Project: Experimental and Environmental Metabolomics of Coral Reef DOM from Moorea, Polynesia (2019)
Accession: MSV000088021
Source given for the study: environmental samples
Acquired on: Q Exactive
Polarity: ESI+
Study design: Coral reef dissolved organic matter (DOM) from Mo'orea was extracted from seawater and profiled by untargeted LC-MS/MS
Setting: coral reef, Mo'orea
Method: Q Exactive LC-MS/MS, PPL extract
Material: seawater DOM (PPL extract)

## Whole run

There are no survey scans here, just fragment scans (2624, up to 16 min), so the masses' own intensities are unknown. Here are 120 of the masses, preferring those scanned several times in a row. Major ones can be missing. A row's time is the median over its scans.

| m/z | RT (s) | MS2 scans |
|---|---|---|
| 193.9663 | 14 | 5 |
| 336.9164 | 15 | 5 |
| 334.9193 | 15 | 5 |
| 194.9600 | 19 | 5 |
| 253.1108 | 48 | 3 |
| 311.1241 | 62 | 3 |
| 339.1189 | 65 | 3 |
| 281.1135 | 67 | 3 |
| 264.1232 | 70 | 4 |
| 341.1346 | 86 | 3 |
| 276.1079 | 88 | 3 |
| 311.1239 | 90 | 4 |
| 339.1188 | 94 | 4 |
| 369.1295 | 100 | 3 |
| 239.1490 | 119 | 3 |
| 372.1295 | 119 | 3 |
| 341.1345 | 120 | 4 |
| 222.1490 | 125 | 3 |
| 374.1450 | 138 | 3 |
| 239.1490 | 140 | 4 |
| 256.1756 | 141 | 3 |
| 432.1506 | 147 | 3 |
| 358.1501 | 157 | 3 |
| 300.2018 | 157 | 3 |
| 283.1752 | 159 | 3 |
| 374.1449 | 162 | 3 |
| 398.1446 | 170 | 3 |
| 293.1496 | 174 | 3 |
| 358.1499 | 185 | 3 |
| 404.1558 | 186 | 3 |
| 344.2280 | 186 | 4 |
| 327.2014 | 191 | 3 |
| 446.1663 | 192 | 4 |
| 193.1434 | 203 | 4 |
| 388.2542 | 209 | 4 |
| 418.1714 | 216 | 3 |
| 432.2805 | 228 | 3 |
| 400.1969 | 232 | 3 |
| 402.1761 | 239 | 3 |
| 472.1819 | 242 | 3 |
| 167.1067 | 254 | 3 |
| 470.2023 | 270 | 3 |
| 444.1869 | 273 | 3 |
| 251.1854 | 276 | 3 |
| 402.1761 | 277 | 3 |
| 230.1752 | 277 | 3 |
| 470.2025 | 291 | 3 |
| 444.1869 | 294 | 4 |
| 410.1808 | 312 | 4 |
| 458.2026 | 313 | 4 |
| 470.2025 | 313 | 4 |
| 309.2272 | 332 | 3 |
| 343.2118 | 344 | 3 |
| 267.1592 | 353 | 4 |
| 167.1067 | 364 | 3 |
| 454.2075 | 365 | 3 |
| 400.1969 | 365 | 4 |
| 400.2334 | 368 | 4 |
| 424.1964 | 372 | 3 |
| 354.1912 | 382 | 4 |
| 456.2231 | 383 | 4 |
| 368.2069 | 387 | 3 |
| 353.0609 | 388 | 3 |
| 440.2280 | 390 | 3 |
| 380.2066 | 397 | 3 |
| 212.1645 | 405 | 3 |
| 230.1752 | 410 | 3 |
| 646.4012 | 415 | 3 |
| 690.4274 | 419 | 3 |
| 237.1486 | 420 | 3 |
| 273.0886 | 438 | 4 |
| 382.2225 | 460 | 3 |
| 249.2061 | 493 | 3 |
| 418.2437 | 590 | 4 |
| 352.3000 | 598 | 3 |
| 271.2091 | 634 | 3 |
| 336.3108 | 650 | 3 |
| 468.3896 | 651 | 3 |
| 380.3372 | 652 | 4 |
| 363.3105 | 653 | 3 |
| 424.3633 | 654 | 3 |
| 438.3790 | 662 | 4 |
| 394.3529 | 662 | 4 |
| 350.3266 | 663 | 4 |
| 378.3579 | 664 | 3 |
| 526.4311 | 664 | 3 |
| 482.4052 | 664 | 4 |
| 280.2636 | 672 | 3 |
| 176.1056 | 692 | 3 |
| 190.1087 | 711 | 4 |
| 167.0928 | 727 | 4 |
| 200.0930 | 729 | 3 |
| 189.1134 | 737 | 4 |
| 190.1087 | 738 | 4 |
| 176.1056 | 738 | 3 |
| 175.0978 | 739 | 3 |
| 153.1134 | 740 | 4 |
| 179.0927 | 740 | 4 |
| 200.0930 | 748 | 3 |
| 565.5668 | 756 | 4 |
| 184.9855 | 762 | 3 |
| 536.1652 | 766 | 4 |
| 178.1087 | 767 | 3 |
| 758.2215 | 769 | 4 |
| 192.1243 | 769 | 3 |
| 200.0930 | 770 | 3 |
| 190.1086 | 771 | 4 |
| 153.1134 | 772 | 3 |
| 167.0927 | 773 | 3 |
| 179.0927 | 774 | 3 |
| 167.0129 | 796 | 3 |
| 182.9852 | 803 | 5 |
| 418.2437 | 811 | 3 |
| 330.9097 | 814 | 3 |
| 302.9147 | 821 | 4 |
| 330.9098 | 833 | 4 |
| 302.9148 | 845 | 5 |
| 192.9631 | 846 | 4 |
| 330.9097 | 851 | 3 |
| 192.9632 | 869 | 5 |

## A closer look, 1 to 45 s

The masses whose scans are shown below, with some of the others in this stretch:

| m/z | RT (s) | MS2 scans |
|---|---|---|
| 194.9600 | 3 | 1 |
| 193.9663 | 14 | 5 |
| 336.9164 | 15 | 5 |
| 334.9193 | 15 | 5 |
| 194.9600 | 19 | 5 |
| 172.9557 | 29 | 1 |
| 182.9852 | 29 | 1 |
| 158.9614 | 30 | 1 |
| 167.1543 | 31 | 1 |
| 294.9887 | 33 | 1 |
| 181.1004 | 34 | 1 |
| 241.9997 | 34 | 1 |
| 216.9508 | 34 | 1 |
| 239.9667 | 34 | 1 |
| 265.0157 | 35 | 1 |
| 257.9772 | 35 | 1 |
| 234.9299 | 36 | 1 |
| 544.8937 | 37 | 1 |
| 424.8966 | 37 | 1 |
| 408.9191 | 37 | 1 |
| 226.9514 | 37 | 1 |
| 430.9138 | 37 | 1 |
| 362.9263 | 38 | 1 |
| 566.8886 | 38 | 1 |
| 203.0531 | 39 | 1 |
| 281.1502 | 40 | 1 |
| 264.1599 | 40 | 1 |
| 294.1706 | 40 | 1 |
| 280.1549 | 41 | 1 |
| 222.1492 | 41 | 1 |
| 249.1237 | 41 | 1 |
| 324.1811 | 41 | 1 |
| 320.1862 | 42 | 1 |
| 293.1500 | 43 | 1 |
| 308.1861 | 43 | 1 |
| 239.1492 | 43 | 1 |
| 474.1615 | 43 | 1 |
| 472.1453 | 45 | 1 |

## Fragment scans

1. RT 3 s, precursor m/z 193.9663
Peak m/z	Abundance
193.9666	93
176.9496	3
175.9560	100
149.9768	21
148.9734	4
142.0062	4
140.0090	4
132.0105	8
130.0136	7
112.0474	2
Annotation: Reads as iron adduct ion (FeC7H6O3+).

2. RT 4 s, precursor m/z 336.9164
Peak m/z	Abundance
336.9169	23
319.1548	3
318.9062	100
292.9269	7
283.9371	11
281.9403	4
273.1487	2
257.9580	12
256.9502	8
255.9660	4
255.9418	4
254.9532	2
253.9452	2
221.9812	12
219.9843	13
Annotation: Likely inorganic or metal-containing ion.

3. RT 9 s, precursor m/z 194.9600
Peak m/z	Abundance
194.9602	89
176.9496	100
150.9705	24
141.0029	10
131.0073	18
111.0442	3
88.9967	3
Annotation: Neutral losses: H2O to 176.9496, CO2 to 150.9705.

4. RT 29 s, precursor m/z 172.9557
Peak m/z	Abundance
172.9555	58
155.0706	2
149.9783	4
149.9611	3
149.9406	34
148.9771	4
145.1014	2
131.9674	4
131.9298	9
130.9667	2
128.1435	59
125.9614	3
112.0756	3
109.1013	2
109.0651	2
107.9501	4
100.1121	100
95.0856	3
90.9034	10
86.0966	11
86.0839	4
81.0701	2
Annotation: No confident match or formula.

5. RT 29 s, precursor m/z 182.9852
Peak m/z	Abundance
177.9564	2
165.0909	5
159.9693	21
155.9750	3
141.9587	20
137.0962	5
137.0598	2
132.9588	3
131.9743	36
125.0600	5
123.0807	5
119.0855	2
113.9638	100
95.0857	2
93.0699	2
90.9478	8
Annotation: Reads as iron adduct ion (FeC5H7N2O2+). This scan alone may not settle the call.

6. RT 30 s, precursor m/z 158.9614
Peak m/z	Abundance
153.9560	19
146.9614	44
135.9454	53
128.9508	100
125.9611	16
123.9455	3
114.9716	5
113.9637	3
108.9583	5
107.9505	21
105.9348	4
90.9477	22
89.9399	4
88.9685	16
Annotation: Likely salt cluster ion.

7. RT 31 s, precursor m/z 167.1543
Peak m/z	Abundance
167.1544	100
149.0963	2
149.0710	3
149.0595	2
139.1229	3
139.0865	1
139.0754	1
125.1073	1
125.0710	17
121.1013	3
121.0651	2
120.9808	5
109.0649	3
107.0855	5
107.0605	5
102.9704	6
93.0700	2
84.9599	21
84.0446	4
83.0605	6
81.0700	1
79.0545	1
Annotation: Neutral losses: C2H4 to 139.1229. Ion formula probably C10H19N2+. The call may need more than this one scan.

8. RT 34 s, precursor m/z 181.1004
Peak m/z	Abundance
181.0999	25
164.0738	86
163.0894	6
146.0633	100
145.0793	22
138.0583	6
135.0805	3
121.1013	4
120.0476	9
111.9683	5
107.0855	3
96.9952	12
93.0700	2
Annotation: Neutral losses: NH3 to 164.0738, H2O + NH3 to 146.0633, 2 H2O to 145.0793. C6H17N2O2S+; most likely C6H16N2O2S as [M+H]+. No structure assigned.

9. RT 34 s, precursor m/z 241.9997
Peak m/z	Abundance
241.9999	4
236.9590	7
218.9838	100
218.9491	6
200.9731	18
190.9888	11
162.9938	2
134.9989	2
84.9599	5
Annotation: Likely inorganic or metal-containing ion.

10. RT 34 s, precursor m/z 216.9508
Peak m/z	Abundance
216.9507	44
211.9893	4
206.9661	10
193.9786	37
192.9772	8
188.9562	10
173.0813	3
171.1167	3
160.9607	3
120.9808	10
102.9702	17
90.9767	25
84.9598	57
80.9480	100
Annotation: Likely inorganic or metal-containing ion.

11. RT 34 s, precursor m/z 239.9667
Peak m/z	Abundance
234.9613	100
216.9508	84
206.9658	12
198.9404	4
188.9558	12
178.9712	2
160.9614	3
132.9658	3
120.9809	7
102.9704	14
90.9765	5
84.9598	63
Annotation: Likely inorganic or metal-containing ion.

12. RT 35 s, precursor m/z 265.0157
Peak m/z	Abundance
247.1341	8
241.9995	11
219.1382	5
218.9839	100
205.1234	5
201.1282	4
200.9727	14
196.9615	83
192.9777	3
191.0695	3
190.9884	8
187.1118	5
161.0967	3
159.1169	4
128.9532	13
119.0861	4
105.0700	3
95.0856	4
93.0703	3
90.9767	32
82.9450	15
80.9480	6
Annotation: Likely inorganic or metal-containing ion. This scan alone may not settle the call.

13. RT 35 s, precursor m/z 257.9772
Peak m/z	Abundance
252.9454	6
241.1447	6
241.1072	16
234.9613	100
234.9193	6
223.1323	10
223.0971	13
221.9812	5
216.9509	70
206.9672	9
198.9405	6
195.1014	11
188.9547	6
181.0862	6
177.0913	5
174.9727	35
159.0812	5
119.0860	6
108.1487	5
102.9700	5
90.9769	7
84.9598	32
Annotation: Likely inorganic or metal-containing ion.

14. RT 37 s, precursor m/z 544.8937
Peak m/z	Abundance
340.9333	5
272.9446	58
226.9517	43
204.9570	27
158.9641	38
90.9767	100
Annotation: Likely inorganic or metal-containing ion.

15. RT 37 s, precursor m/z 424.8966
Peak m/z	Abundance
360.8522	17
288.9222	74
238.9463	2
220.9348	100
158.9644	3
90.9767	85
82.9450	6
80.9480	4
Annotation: Likely inorganic or metal-containing ion. This scan alone may not settle the call.

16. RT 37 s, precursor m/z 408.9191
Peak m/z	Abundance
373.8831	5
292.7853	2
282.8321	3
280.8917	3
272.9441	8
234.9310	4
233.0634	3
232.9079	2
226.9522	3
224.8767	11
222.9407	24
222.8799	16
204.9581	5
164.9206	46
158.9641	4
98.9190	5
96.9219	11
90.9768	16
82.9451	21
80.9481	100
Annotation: Likely inorganic or metal-containing ion.

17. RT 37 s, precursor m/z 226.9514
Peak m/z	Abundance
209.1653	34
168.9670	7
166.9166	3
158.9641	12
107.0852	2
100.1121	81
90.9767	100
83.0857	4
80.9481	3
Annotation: Likely salt cluster ion. This scan alone may not settle the call.

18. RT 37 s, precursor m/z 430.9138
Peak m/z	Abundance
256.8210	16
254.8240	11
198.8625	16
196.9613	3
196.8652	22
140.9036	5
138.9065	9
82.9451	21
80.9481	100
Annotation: Likely salt cluster ion.

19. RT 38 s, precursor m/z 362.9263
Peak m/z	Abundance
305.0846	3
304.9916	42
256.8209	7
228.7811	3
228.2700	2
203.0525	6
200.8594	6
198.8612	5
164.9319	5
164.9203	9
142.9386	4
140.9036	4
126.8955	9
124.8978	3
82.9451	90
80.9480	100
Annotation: Likely salt cluster ion.

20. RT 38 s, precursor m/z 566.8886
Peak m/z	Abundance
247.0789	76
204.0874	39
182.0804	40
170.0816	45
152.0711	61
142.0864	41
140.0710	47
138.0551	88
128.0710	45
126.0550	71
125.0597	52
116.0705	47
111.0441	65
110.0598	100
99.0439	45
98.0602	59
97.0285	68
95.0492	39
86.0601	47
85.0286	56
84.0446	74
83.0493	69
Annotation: Likely salt cluster ion. This scan alone may not settle the call.

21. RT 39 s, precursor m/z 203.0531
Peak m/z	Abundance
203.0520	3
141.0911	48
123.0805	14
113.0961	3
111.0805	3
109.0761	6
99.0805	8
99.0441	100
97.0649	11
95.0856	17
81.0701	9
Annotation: Ion formula probably C6H12NaO6+. This scan alone may not settle the call.

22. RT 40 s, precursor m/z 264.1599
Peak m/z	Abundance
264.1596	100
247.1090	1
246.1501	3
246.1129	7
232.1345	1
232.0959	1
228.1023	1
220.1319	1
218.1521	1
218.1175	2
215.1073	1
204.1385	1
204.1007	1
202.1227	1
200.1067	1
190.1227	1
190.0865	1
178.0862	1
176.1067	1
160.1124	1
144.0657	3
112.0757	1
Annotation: Neutral losses: H2O to 246.1501, C2H6O to 218.1175, C2H4O2 to 204.1385. The ion is C15H22NO3+.

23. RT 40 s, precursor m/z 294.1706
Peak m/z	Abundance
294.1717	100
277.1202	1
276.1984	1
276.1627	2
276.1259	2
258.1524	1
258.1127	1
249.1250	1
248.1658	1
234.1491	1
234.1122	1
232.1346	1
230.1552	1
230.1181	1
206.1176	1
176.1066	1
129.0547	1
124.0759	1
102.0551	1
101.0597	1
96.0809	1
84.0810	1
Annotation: Neutral losses: CH2O2 to 248.1658, C2H4O2 to 234.1491, CH2O2 + H2O to 230.1552. The ion is C16H24NO4+.

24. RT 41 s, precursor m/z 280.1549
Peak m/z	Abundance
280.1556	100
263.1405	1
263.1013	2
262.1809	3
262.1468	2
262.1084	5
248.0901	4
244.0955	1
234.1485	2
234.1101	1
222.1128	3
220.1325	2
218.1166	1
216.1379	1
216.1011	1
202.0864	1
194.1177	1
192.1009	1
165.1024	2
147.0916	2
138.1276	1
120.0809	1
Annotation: Neutral losses: CH2O2 to 234.1485, CH2O2 + H2O to 216.1379. Ion formula probably C15H22NO4+. This scan alone may not settle the call.

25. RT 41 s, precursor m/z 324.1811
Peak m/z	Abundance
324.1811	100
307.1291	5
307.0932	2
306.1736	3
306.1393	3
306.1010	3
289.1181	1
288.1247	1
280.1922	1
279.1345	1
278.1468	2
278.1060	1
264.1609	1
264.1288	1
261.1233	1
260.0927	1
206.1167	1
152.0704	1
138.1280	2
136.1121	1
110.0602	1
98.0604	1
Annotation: Neutral losses: CO2 to 280.1922, C2H4O2 to 264.1609. Ion formula probably C17H26NO5+. This scan alone may not settle the call.

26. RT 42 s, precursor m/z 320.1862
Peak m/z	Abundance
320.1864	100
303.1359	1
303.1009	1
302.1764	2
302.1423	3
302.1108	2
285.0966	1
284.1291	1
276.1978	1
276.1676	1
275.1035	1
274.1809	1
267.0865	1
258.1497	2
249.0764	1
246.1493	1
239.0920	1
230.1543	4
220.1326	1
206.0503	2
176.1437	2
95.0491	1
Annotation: Neutral losses: H2O to 302.1764, CH2O2 to 274.1809. C18H26NO4+; most likely C18H25NO4 as [M+H]+. No structure assigned.
Ranked candidates for C18H25NO4 [M+H]+: 0.11 CC1=CC2(CCCCN3C(C4CC(C)C(=O)O4)CCC32)OC1=O | 0.89 not listed

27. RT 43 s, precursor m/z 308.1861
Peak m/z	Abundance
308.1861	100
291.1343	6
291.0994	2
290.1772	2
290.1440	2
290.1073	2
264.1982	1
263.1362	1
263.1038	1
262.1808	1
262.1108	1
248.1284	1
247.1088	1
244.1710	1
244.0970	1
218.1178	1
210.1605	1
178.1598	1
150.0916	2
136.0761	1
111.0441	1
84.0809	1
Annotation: Neutral losses: CH2O2 to 262.1808, CH2O2 + H2O to 244.1710. The ion is C17H26NO4+. This scan alone may not settle the call.

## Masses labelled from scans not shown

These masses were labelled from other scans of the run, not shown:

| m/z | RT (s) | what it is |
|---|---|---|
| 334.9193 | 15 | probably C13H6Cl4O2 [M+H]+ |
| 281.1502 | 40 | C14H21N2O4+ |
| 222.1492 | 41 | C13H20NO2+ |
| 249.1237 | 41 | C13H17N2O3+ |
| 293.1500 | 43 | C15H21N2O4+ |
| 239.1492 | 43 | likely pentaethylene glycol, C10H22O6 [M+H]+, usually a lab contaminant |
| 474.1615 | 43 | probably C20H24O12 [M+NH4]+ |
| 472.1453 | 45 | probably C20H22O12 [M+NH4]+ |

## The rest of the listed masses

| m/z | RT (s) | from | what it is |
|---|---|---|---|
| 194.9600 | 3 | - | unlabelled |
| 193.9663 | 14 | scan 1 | probably an iron adduct ion |
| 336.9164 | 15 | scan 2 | probably an inorganic or metal-containing ion |
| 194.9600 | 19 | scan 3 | unlabelled |
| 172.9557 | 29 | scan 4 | unlabelled |
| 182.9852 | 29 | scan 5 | probably an iron adduct ion |
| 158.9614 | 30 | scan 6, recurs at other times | probably a salt cluster ion (perhaps background, or a peak's tail) |
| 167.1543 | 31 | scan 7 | tentatively C10H19N2+ |
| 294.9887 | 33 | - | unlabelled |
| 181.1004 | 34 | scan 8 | probably C6H16N2O2S [M+H]+ |
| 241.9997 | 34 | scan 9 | probably an inorganic or metal-containing ion |
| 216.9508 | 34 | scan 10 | probably an inorganic or metal-containing ion |
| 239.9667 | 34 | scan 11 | probably an inorganic or metal-containing ion |
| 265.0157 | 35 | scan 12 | probably an inorganic or metal-containing ion |
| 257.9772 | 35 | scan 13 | probably an inorganic or metal-containing ion |
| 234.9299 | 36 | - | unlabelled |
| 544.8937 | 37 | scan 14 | probably an inorganic or metal-containing ion |
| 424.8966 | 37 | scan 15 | probably an inorganic or metal-containing ion |
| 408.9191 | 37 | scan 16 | probably an inorganic or metal-containing ion |
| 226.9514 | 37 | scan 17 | probably a salt cluster ion |
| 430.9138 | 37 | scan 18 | probably a salt cluster ion |
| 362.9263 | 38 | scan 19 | probably a salt cluster ion |
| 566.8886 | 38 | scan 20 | probably a salt cluster ion |
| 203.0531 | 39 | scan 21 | tentatively C6H12NaO6+ |
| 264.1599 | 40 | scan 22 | probably C15H22NO3+ |
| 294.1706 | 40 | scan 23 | C16H24NO4+ |
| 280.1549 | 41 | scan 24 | tentatively C15H22NO4+ |
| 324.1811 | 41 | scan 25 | tentatively C17H26NO5+ |
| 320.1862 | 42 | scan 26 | probably C18H25NO4 [M+H]+ |
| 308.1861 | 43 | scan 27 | probably C17H26NO4+ |